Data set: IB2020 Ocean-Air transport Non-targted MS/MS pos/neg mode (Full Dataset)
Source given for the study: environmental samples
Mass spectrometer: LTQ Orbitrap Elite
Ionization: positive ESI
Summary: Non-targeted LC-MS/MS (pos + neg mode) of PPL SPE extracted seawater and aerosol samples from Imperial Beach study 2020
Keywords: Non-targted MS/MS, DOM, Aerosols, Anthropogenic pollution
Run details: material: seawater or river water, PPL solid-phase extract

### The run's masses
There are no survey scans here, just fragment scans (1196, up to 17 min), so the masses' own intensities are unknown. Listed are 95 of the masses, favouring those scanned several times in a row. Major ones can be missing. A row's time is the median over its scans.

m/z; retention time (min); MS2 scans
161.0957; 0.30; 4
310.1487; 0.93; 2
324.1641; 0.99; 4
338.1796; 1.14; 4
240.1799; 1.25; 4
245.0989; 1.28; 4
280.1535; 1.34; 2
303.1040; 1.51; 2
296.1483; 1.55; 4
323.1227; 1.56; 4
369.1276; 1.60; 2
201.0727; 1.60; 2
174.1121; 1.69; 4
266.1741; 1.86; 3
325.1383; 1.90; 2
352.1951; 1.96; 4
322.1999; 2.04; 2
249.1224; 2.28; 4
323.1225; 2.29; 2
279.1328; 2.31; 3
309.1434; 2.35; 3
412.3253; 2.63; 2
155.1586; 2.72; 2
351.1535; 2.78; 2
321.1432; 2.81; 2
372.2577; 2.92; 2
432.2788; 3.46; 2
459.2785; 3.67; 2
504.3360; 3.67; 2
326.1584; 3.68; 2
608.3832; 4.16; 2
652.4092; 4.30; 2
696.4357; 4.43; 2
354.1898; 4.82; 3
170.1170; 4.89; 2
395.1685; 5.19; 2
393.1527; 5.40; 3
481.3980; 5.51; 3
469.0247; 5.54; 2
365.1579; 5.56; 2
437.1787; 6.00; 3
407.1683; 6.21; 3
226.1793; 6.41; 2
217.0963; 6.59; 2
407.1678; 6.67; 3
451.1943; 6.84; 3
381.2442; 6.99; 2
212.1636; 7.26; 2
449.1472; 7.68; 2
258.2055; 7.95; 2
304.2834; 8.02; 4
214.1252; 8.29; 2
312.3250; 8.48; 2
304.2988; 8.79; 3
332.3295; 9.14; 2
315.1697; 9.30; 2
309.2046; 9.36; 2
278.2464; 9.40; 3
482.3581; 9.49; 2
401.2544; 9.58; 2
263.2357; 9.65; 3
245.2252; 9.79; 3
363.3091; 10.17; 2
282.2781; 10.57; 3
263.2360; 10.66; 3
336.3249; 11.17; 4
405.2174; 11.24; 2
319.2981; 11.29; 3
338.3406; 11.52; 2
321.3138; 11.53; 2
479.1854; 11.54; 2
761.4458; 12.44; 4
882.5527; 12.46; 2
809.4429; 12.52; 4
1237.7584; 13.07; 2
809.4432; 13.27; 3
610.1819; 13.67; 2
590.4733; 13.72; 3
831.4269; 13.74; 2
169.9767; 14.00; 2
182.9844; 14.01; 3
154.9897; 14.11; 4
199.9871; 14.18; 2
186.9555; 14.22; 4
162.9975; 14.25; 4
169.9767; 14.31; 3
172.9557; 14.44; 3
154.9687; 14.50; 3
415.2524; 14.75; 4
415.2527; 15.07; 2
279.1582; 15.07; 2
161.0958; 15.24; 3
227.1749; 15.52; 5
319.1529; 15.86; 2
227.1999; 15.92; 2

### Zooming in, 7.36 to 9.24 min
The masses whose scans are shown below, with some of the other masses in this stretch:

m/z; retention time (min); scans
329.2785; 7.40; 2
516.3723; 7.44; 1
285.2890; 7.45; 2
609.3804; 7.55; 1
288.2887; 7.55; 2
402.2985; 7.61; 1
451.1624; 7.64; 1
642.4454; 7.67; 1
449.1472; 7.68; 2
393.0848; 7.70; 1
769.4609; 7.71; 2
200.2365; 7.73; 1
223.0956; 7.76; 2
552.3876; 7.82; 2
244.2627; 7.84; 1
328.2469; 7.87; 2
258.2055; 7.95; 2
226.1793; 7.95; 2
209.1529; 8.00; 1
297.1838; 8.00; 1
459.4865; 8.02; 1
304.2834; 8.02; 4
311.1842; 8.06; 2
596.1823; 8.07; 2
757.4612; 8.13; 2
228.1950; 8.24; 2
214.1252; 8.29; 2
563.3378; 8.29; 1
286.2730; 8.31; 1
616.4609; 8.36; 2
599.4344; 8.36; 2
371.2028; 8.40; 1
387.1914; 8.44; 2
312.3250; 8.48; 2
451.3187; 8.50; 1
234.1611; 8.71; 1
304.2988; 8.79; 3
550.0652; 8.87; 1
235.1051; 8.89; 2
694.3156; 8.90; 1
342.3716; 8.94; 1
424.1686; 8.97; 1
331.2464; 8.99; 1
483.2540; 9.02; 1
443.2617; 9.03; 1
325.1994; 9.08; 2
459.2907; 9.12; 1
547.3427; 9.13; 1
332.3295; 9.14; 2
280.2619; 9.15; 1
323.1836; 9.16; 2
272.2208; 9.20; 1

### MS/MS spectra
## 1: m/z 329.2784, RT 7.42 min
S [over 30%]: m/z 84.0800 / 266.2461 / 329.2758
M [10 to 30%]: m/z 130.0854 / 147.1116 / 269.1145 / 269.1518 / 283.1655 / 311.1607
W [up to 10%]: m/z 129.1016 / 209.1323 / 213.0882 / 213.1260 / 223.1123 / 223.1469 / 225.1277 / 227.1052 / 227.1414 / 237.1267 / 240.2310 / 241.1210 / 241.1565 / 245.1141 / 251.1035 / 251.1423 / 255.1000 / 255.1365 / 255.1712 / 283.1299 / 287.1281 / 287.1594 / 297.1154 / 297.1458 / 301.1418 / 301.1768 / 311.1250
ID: Tentatively Lys-C12:0, CCCCCCCCCCCC(=O)NC(CCCCN)C(=O)O or a related isomer (C18H36N2O3, [M+H]+). (p = 0.70).
Assigned peaks:
84.0800: C5H10N+
129.1016: C6H13N2O+
130.0854: C6H12NO2+
147.1116: C6H15N2O2+
240.2310: C15H30NO+ loss of C3H7NO2
266.2461: C17H32NO+ loss of CH5NO2
329.2758: precursor

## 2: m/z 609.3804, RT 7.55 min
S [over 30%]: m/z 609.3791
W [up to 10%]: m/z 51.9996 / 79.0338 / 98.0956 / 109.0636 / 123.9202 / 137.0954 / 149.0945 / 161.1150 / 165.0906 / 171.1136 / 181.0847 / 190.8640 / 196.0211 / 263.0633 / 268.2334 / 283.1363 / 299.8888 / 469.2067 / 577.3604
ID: The ion is C28H58NaO12+. Another ion of the same compound would help confirm this.

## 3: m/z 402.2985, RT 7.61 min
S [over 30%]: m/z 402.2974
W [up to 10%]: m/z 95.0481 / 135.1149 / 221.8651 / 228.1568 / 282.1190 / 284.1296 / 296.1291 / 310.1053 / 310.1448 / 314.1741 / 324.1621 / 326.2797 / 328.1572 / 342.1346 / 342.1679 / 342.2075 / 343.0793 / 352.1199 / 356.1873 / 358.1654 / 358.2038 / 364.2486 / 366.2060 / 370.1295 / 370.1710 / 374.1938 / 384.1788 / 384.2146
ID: Best ion formula, uncertain: C25H40NO3+.

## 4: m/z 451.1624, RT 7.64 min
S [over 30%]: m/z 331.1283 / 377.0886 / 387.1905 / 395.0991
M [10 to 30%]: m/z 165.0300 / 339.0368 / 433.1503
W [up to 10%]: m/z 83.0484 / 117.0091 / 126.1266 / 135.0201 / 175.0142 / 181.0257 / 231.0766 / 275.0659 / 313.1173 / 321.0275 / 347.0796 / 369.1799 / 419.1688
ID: Losses from the precursor: H2O to 433.1503, C4H8 to 395.0991. Candidate ion formulas, none certain: C25H29ClNaO4+, score 0.09.

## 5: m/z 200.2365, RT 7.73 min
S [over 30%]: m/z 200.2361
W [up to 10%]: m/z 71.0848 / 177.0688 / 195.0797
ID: Best ion formula, uncertain: C13H30N+.

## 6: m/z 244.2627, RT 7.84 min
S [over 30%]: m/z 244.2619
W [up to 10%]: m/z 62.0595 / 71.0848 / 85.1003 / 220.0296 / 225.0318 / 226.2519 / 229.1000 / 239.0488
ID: Likely formula C15H33NO ([M+H]+, ion C15H34NO+). (p = 0.86).
Assigned peaks:
62.0595: C2H8NO+
71.0848: C5H11+
85.1003: C6H13+
226.2519: C15H32N+ loss of H2O
244.2619: precursor

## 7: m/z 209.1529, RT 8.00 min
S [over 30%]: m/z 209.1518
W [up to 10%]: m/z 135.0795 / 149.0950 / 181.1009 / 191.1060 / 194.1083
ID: Best ion formula, uncertain: C13H21O2+.

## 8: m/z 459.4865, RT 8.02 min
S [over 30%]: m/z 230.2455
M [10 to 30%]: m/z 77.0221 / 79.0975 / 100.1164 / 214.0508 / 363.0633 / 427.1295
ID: Best ion formula, uncertain: C28H63N2O2+. A better scan would help confirm this.

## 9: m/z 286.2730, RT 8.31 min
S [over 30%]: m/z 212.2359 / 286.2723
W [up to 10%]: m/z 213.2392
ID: Likely formula C17H35NO2 ([M+H]+, ion C17H36NO2+). (p = 0.78).
Assigned peaks:
212.2359: C14H30N+ loss of C3H6O2
286.2723: precursor

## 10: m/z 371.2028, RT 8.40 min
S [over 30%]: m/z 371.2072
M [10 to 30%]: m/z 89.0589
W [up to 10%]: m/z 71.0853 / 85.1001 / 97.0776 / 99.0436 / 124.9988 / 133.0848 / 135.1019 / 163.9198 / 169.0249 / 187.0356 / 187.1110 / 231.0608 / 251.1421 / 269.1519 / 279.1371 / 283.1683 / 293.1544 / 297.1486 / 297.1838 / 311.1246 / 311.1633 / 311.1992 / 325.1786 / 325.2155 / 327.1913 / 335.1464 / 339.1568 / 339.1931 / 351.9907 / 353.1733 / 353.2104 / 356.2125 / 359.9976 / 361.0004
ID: Losses from the precursor: C6H6 to 293.1544. Low-mass fragments fit 133.0848 C6H13O3+, 99.0436 C5H7O2+, 89.0589 C4H9O2+, 85.1001 C6H13+, 71.0853 C5H11+. Often a marker: 133.0848 (polyethylene glycol unit), 89.0589 (polyethylene glycol unit); isomers are possible.

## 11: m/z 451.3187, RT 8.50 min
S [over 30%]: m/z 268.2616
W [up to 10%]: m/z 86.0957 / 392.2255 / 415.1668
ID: Best ion formula, uncertain: C30H43O3+. Another ion of the same compound would help confirm this. Some main peaks are unassigned, so the spectrum may be mixed.

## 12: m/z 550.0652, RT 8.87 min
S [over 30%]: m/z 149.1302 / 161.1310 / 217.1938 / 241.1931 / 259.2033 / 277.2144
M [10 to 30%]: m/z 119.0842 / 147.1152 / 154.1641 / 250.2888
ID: Low-mass fragments fit 161.1310 C12H17+, 147.1152 C11H15+, 119.0842 C9H11+.

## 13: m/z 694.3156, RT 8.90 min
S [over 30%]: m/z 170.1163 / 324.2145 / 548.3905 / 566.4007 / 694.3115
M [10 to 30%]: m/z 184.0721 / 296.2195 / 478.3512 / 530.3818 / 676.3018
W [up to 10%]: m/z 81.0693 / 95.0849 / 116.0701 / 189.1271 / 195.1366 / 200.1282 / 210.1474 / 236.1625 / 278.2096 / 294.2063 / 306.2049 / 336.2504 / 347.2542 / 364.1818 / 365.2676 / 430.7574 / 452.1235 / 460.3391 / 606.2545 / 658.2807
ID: Losses from the precursor: H2O to 676.3018. Low-mass fragments fit 170.1163 C9H16NO2+.

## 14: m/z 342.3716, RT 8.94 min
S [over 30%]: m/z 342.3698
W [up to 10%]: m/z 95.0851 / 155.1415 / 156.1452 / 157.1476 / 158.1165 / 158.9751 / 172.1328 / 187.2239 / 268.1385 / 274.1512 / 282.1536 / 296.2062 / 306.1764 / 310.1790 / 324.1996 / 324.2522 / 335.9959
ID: Low-mass fragments fit 95.0851 C7H11+.

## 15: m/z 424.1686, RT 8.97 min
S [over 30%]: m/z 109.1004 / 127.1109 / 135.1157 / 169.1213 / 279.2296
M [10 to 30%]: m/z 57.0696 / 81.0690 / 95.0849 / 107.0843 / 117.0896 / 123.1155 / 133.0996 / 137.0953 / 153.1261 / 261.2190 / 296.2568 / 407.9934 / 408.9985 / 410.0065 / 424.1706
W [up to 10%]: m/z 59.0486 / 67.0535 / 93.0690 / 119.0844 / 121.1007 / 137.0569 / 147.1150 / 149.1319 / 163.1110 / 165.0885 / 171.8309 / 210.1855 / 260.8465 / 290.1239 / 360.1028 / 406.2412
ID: Low-mass fragments fit 169.1213 C10H17O2+, 163.1110 C11H15O+, 153.1261 C10H17O+, 137.0953 C9H13O+, 135.1157 C10H15+, 127.1109 C8H15O+, 123.1155 C9H15+, 121.1007 C9H13+, 119.0844 C9H11+, 109.1004 C8H13+, 107.0843 C8H11+, 95.0849 C7H11+, 93.0690 C7H9+, 81.0690 C6H9+, 67.0535 C5H7+, 59.0486 C3H7O+, 57.0696 C4H9+. Candidate ion formulas, none certain: C21H31NO4PS+, score 0.09.

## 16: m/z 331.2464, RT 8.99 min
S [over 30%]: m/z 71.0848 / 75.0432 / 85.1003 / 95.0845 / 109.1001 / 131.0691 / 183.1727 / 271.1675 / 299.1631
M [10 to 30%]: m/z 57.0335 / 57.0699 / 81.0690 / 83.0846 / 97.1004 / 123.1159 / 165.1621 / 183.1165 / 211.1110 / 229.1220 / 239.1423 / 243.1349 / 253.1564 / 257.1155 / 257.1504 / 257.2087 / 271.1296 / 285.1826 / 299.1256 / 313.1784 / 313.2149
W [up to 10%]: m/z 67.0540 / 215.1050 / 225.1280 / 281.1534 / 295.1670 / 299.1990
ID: Best ion formula, uncertain: C18H35O5+. (p = 0.86).
Assigned peaks:
57.0335: C3H5O+
57.0699: C4H9+
67.0540: C5H7+
71.0848: C5H11+
75.0432: C3H7O2+
81.0690: C6H9+
83.0846: C6H11+
85.1003: C6H13+
95.0845: C7H11+
97.1004: C7H13+
109.1001: C8H13+
123.1159: C9H15+
131.0691: C6H11O3+
165.1621: C12H21+
183.1727: C12H23O+
257.2087: C15H29O3+ loss of C3H6O2

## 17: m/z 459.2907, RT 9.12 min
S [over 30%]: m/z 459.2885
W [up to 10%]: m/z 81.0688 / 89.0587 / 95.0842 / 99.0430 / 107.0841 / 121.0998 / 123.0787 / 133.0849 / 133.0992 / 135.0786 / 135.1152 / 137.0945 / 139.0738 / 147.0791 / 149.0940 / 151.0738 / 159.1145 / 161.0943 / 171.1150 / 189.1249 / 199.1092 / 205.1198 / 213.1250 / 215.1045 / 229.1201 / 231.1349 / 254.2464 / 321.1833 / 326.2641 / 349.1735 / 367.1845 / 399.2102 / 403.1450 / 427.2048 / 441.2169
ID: Likely formula C22H44O8 ([M+Na]+, ion C22H44NaO8+). A better scan would help confirm this. (p = 0.73).
Structure candidates for C22H44O8 [M+Na]+, most likely first:
CCCCCCCCCCOCCOCCOCCOCCOCCOCC(=O)O 0.22
not listed 0.78
Assigned peaks:
81.0688: C6H9+
89.0587: C4H9O2+
95.0842: C7H11+
99.0430: C5H7O2+
107.0841: C8H11+
121.0998: C9H13+
123.0787: C8H11O+
133.0849: C6H13O3+
133.0992: C10H13+
135.0786: C9H11O+
135.1152: C10H15+
137.0945: C9H13O+
139.0738: C8H11O2+
147.0791: C10H11O+
149.0940: C10H13O+
151.0738: C9H11O2+
161.0943: C11H13O+
171.1150: C13H15+
199.1092: C14H15O+
205.1198: C13H17O2+
213.1250: C15H17O+
215.1045: C14H15O2+
229.1201: C15H17O2+
459.2885: precursor

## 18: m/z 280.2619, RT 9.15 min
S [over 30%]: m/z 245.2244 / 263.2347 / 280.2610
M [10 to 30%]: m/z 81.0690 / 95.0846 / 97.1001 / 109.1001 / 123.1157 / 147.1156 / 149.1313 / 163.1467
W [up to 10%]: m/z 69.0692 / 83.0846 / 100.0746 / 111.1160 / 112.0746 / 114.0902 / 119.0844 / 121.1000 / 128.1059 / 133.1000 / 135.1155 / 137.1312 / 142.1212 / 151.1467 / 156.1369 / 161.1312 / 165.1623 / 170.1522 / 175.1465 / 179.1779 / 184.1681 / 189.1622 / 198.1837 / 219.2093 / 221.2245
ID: A weak lead: FA 18:2 amide, C18H33NO, [M+H]+. (p = 0.66).
Assigned peaks:
69.0692: C5H9+
81.0690: C6H9+
83.0846: C6H11+
95.0846: C7H11+
97.1001: C7H13+
100.0746: C5H10NO+
109.1001: C8H13+
111.1160: C8H15+
112.0746: C6H10NO+
114.0902: C6H12NO+
119.0844: C9H11+
121.1000: C9H13+
123.1157: C9H15+
128.1059: C7H14NO+
133.1000: C10H13+
135.1155: C10H15+
137.1312: C10H17+
142.1212: C8H16NO+
147.1156: C11H15+
149.1313: C11H17+
151.1467: C11H19+
156.1369: C9H18NO+
163.1467: C12H19+
165.1623: C12H21+
170.1522: C10H20NO+
179.1779: C13H23+
184.1681: C11H22NO+ loss of C7H12
198.1837: C12H24NO+ loss of C6H10
219.2093: C16H27+ loss of C2H7NO
221.2245: C16H29+ loss of C2H5NO
245.2244: C18H29+ loss of H2O + NH3
263.2347: C18H31O+ loss of NH3
280.2610: precursor

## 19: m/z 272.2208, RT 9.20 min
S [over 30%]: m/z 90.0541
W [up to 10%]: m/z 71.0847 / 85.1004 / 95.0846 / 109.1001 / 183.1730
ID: Likely 2-(dodecanoylamino)propanoic acid, CCCCCCCCCCCC(=O)NC(C)C(=O)O or a close isomer (C15H29NO3, [M+H]+). (p = 0.83).
Structure candidates for C15H29NO3 [M+H]+, most likely first:
2-(dodecanoylamino)propanoic acid, CCCCCCCCCCCC(=O)NC(C)C(=O)O 0.41
N-Dodecanoyl-N-methylglycine, CCCCCCCCCCCC(=O)N(C)CC(=O)O 0.17
not listed 0.42
Assigned peaks:
90.0541: C3H8NO2+
95.0846: C7H11+
109.1001: C8H13+

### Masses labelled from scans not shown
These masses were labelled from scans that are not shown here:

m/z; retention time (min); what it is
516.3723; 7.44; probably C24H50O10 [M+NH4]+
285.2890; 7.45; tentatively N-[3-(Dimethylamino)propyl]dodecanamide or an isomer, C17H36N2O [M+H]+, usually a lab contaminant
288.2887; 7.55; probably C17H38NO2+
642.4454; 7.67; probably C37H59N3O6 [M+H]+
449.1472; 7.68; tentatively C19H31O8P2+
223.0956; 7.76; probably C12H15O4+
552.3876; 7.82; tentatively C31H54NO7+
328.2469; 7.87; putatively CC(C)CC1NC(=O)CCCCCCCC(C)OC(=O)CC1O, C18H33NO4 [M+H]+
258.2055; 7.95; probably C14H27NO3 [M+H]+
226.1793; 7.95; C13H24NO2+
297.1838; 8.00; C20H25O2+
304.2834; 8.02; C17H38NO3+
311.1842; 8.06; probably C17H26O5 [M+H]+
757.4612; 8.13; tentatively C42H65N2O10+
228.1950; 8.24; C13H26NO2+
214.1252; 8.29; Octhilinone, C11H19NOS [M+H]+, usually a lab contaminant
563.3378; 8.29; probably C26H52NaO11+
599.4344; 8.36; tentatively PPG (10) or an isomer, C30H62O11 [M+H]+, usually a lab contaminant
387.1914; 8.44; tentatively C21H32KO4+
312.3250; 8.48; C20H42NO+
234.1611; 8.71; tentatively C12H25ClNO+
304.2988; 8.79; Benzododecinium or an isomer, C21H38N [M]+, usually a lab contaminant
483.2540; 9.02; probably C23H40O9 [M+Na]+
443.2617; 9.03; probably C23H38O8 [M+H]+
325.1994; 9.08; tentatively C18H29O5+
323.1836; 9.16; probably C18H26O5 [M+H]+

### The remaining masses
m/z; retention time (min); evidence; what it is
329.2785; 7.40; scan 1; tentatively Lys-C12:0 or an isomer, C18H36N2O3 [M+H]+
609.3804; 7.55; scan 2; probably C28H58NaO12+
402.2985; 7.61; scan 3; tentatively C25H40NO3+
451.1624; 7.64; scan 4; unassigned
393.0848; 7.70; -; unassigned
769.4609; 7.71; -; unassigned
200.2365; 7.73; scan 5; tentatively C13H30N+
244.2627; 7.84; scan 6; probably C15H33NO [M+H]+
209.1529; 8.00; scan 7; tentatively C13H21O2+
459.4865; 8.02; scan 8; tentatively C28H63N2O2+
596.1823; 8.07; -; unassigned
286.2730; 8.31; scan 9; probably C17H35NO2 [M+H]+
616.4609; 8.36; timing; probably [M+NH4]+ of the molecule that gives 599.4344 (tentatively PPG (10) or an isomer), usually a lab contaminant
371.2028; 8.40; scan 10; unassigned
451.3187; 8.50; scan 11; tentatively C30H43O3+ (the spectrum may be mixed)
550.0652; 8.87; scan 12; unassigned
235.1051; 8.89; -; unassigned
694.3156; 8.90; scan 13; unassigned
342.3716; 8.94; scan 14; unassigned
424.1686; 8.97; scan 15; unassigned
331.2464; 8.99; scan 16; tentatively C18H35O5+
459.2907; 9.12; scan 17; probably C22H44O8 [M+Na]+
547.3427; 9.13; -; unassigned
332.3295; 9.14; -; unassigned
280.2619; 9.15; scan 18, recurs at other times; tentatively FA 18:2 amide, C18H33NO [M+H]+, usually a lab contaminant (perhaps background, or a peak's tail)
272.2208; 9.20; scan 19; likely 2-(dodecanoylamino)propanoic acid or an isomer, C15H29NO3 [M+H]+

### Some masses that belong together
- At 8.36 min, 2 masses probably come from one molecule, tentatively PPG (10) or an isomer (C30H62O11), usually a lab contaminant: 599.4344 [M+H]+ and 616.4609 [M+NH4]+.